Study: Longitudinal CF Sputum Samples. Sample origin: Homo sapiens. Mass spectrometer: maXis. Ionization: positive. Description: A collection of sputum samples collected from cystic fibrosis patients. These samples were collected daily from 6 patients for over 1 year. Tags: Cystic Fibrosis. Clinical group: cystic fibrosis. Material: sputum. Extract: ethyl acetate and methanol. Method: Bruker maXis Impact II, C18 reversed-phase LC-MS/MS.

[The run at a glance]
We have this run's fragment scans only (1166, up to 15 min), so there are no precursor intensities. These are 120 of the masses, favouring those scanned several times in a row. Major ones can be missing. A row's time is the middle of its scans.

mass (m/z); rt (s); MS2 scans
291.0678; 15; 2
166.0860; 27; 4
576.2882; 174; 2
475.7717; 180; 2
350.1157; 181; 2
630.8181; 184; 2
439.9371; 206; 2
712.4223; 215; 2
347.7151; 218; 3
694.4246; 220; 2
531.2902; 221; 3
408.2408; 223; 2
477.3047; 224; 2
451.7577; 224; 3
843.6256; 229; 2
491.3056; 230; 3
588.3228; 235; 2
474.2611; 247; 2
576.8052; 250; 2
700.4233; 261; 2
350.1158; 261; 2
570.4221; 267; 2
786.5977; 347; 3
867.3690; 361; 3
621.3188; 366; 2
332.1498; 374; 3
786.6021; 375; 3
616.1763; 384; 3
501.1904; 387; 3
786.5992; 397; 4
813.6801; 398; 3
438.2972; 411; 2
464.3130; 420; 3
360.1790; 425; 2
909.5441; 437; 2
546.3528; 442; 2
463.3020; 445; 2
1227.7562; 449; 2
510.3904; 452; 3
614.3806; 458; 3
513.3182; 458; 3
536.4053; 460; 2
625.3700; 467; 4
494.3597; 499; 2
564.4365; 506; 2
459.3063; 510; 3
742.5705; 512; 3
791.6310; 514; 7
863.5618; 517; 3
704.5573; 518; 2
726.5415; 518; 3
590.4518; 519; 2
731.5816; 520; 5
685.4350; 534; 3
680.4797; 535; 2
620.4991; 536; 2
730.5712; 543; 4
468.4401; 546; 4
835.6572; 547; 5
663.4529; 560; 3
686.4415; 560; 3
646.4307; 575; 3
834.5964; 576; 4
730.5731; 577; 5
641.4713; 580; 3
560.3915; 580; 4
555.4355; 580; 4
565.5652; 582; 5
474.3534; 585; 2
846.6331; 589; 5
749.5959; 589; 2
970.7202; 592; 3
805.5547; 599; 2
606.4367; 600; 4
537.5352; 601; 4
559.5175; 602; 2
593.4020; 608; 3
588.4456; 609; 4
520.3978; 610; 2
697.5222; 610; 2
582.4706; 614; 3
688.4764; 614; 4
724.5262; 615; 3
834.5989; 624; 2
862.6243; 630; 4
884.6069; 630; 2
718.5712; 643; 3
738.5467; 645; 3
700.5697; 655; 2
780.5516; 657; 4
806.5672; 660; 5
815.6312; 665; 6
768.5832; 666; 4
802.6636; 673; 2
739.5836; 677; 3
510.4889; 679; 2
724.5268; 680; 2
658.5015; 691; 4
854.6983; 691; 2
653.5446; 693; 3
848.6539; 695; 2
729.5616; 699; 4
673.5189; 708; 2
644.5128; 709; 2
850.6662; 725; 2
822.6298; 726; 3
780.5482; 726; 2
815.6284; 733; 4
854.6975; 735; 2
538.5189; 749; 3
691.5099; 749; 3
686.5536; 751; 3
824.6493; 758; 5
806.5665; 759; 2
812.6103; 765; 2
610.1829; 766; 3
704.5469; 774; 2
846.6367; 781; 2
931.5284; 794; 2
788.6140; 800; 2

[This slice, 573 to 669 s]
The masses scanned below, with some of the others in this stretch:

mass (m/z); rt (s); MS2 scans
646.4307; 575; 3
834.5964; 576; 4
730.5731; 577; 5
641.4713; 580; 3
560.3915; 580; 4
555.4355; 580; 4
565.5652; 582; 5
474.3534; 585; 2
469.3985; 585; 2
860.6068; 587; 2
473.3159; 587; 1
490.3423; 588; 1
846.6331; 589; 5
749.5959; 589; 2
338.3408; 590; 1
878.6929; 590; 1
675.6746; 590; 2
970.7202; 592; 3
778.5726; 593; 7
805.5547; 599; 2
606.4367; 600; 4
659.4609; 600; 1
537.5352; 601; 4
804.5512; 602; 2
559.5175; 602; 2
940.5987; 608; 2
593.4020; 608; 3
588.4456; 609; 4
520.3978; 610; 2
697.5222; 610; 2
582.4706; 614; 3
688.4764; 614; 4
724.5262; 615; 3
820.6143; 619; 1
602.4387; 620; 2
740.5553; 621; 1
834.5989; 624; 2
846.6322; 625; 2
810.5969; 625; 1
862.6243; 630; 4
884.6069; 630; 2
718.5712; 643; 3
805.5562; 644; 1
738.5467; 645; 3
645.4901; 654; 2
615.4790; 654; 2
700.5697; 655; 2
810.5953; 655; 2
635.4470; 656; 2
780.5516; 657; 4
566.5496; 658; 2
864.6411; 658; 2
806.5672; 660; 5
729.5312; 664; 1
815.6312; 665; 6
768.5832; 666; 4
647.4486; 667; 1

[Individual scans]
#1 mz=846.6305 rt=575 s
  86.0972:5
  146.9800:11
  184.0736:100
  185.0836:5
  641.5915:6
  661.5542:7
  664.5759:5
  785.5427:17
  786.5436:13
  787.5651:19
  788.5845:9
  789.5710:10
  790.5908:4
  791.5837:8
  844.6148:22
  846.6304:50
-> Ion formula probably C48H90NNaO7P+. Another ion of the same compound would help confirm this.
Peak assignments:
  86.0972 C5H12N+
  846.6304 C48H90NNaO7P+ (precursor)

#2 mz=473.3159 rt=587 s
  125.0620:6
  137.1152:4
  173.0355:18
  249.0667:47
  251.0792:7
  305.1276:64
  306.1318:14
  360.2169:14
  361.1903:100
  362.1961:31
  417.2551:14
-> Likely formula C29H45O3P ([M+H]+, ion C29H46O3P+).

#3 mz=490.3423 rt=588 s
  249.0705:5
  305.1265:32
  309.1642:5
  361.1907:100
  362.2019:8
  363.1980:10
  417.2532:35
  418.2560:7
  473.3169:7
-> Elutes with scan 2, and the two masses fit one molecule, C29H45O3P, as [M+H]+ there and [M+NH4]+ here. That would make the ion C29H49NO3P+.
Peak assignments:
  361.1907 C21H30O3P+
  417.2532 C25H38O3P+ loss of C4H11N
  473.3169 C29H46O3P+ loss of NH3

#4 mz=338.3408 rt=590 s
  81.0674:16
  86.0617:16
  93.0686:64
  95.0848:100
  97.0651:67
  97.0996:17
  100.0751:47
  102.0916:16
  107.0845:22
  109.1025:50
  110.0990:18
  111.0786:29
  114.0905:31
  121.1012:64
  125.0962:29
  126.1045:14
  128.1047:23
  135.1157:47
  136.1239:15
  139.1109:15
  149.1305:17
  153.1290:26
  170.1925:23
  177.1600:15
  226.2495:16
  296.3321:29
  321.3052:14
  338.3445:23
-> Composition C22H44NO+; not identified further.
Peak assignments:
  95.0848 C7H11+
  97.0651 C6H9O+
  100.0751 C5H10NO+
  102.0916 C5H12NO+
  107.0845 C8H11+
  114.0905 C6H12NO+
  121.1012 C9H13+
  125.0962 C8H13O+
  135.1157 C10H15+
  139.1109 C9H15O+
  338.3445 C22H44NO+ (precursor)

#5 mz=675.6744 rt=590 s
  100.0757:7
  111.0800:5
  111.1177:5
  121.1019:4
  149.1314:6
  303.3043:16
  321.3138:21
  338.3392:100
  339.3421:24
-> Ion formula probably C44H87N2O2+. Another ion of the same compound would help confirm this.

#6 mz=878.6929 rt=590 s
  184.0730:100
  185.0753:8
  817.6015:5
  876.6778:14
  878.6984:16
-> Tentatively the lipid PC O-44:6 (C52H94NO7P, [M+H]+). What was isolated is the M+2 isotope of that ion.

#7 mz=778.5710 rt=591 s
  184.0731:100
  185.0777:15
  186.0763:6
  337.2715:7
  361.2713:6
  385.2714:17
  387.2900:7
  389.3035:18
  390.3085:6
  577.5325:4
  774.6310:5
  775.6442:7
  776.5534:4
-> Likely formula C45H80NO7P ([M+H]+, ion C45H81NO7P+). Likely class: Glycerophospholipids.
Peak assignments:
  387.2900 C25H39O3+
  389.3035 C25H41O3+

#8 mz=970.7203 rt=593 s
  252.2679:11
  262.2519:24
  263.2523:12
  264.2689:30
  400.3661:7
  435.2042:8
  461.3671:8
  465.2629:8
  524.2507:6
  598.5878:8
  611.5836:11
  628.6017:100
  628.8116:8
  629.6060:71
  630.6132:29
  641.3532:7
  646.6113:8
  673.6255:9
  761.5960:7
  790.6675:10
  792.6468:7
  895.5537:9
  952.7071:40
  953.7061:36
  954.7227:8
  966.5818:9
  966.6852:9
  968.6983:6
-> Likely formula C54H99NO13 ([M+H]+, ion C54H100NO13+). Likely class: Sphingolipids.
Peak assignments:
  252.2679 C17H34N+
  262.2519 C18H32N+
  264.2689 C18H34N+
  465.2629 C29H37O5+
  628.6017 C42H78NO2+
  629.6060 C39H81O5+
  646.6113 C42H80NO3+
  790.6675 C52H88NO4+
  792.6468 C51H86NO5+
  952.7071 C54H98NO12+ loss of H2O

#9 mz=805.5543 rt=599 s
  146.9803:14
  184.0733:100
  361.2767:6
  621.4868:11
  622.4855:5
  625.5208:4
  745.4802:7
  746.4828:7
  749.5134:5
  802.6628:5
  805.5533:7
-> Likely the lipid PC 38:7 (C46H78NO8P, [M+H]+). What was isolated is the M+1 isotope of that ion.

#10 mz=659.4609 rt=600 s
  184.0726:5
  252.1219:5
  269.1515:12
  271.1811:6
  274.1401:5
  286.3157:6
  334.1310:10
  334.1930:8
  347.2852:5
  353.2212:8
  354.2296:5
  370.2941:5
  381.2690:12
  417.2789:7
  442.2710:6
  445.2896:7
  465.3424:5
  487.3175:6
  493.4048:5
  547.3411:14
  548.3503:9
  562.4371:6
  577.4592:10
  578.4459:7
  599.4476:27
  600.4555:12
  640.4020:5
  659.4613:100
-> Ion formula probably C36H64N2NaO7+. The call may need more than this one scan.

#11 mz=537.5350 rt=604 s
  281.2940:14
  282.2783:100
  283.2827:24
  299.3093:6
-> Tentatively N-[2-(hexadecanoylamino)ethyl]hexadecanamide, CCCCCCCCCCCCCCCC(=O)NCCNC(=O)CCCCCCCCCCCCCCC or a related isomer (C34H68N2O2, [M+H]+). Likely class: Fatty Acyls.
Peak assignments:
  281.2940 C18H37N2+
  282.2783 C18H36NO+

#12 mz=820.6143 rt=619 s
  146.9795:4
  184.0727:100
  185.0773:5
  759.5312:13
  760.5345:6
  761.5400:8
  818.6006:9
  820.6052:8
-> Ion formula probably C48H85NO7P+. What was isolated is the M+2 isotope of that ion.

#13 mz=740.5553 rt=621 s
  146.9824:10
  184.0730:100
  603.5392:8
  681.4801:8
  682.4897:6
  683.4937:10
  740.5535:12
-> Composition C40H80NNaO7P+; not identified further. Likely class: Glycerophospholipids.
Peak assignments:
  146.9824 C2H5NaO4P+
  681.4801 C37H71NaO7P+ loss of C3H9N
  740.5535 C40H80NNaO7P+ (precursor)

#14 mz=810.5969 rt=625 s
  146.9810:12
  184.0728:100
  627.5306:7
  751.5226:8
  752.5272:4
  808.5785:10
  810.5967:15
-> Composition C44H86NNaO8P+; not identified further. Likely class: Glycerophospholipids.
Peak assignments:
  146.9810 C2H5NaO4P+
  751.5226 C41H77NaO8P+ loss of C3H9N
  810.5967 C44H86NNaO8P+ (precursor)

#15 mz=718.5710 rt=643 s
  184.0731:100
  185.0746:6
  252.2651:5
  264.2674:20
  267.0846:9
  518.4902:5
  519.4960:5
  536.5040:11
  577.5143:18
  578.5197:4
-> Lipid: PC O-32:1 (C40H80NO7P, [M+H]+).
Peak assignments:
  264.2674 C18H34N+
  518.4902 C34H64NO2+
  536.5040 C34H66NO3+

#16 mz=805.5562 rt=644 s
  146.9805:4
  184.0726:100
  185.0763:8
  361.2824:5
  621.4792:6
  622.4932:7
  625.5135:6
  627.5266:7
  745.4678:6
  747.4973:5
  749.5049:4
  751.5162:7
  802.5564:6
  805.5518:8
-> Likely the lipid PC 38:7 (C46H78NO8P, [M+H]+). What was isolated is the M+1 isotope of that ion.

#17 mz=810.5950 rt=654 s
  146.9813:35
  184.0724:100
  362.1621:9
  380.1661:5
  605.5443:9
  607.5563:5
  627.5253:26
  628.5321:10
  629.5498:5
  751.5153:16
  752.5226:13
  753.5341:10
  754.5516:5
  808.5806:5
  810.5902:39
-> Composition C44H86NNaO8P+; not identified further. Likely class: Glycerophospholipids.
Peak assignments:
  146.9813 C2H5NaO4P+
  605.5443 C37H74NaO4+
  629.5498 C41H73O4+
  810.5902 C44H86NNaO8P+ (precursor)

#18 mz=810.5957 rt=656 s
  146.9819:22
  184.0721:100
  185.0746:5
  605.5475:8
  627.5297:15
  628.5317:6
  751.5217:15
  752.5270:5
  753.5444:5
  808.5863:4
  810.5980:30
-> Composition C44H86NNaO8P+; not identified further. Likely class: Glycerophospholipids.
Peak assignments:
  146.9819 C2H5NaO4P+
  627.5297 C39H72NaO4+
  751.5217 C41H77NaO8P+ loss of C3H9N
  810.5980 C44H86NNaO8P+ (precursor)

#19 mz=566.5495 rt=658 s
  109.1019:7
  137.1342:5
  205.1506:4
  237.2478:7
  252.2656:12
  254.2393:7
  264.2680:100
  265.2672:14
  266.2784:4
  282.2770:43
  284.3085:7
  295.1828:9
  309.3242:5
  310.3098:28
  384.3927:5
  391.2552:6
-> ceramide; Cer 18:1;O2/18:0; C36H71NO3; [M+H]+. Double-bond positions are not determined.
Peak assignments:
  109.1019 C8H13+
  264.2680 C18H34N+
  310.3098 C20H40NO+

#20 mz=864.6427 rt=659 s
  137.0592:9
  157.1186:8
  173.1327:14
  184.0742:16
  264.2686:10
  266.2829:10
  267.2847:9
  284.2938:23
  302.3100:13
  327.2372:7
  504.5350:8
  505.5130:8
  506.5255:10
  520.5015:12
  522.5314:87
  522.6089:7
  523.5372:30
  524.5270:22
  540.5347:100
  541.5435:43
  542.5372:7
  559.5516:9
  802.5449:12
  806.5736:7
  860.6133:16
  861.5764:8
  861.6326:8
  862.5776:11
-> Composition C46H90NO13+; not identified further. A better scan would help confirm this.

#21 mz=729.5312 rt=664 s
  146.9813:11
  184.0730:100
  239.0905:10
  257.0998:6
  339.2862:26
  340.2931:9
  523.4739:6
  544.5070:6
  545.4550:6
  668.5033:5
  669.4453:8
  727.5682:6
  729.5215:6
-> Likely the lipid SM 38:7;O2 (C43H75N2O6P, [M+H-H2O]+).
Peak assignments:
  544.5070 C36H66NO2+

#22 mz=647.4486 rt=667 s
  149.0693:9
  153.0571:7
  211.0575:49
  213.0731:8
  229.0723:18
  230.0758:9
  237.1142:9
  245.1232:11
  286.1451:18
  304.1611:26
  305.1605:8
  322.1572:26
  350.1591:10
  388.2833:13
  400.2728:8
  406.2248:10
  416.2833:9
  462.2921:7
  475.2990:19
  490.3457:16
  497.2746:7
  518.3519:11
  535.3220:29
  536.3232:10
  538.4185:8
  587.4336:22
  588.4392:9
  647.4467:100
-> Ion formula probably C36H64NaO8+. A better scan would help confirm this.

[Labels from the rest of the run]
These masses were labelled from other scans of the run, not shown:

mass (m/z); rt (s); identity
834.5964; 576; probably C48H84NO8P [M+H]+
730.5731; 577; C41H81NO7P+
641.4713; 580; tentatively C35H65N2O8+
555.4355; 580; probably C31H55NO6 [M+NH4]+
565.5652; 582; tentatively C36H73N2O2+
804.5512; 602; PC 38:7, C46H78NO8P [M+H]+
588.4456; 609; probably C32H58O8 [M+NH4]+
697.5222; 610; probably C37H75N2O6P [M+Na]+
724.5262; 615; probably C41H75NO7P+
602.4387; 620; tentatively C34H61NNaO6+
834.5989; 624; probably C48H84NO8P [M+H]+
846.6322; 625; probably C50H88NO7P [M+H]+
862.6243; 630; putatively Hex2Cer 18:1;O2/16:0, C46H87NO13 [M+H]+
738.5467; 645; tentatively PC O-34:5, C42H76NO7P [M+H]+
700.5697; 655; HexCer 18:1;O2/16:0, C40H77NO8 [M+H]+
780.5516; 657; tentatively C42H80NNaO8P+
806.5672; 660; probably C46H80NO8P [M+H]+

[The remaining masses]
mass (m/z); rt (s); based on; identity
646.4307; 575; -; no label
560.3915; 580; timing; probably [M+Na]+ of the molecule that gives 555.4355 (C31H55NO6)
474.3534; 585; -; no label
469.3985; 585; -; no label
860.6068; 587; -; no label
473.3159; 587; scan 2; probably C29H45O3P [M+H]+
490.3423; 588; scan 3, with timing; probably [M+NH4]+ of the molecule that gives 473.3159 (C29H45O3P)
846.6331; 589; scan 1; tentatively C48H90NNaO7P+
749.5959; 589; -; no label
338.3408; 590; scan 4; C22H44NO+
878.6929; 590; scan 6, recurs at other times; perhaps an isotope peak of C52H95NO7P+ (perhaps background, or a peak's tail)
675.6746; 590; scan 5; tentatively C44H87N2O2+
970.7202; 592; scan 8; probably C54H99NO13 [M+H]+
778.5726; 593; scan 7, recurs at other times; probably C45H80NO7P [M+H]+ (perhaps background, or a peak's tail)
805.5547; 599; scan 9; perhaps an isotope peak of C46H79NO8P+
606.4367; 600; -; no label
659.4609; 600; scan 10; tentatively C36H64N2NaO7+
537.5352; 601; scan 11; tentatively N-[2-(hexadecanoylamino)ethyl]hexadecanamide or an isomer, C34H68N2O2 [M+H]+, usually a lab contaminant
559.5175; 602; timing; probably [M+Na]+ of the molecule that gives 537.5352 (tentatively N-[2-(hexadecanoylamino)ethyl]hexadecanamide or an isomer), usually a lab contaminant
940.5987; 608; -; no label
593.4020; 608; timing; probably [M+Na]+ of the molecule that gives 588.4456 (C32H58O8)
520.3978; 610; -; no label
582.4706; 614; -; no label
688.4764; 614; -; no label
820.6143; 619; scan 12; perhaps an isotope peak of C48H85NO7P+
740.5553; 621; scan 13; C40H80NNaO7P+
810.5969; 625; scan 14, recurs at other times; C44H86NNaO8P+ (perhaps background, or a peak's tail)
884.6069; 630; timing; probably [M+Na]+ of the molecule that gives 862.6243 (putatively Hex2Cer 18:1;O2/16:0)
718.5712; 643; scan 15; PC O-32:1, C40H80NO7P [M+H]+
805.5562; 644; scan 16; perhaps an isotope peak of C46H79NO8P+
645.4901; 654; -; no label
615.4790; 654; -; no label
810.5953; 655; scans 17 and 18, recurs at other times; C44H86NNaO8P+ (perhaps background, or a peak's tail)
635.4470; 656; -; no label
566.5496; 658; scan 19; Cer 18:1;O2/18:0, C36H71NO3 [M+H]+
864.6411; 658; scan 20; probably C46H90NO13+
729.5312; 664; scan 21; likely SM 38:7;O2, C43H75N2O6P [M+H-H2O]+
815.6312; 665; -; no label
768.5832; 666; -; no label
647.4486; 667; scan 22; tentatively C36H64NaO8+

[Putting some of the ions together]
- At 580 s, 2 masses probably come from one molecule, C31H55NO6: 555.4355 [M+NH4]+ and 560.3915 [M+Na]+.
- At 587 s, 2 masses probably come from one molecule, C29H45O3P: 473.3159 [M+H]+ and 490.3423 [M+NH4]+.
- At 601 s, 2 masses probably come from one molecule, tentatively N-[2-(hexadecanoylamino)ethyl]hexadecanamide or an isomer (C34H68N2O2), usually a lab contaminant: 537.5352 [M+H]+ and 559.5175 [M+Na]+.
- At 609 s, 2 masses probably come from one molecule, C32H58O8: 588.4456 [M+NH4]+ and 593.4020 [M+Na]+.
- At 630 s, 2 masses probably come from one molecule, putatively Hex2Cer 18:1;O2/16:0 (C46H87NO13): 862.6243 [M+H]+ and 884.6069 [M+Na]+.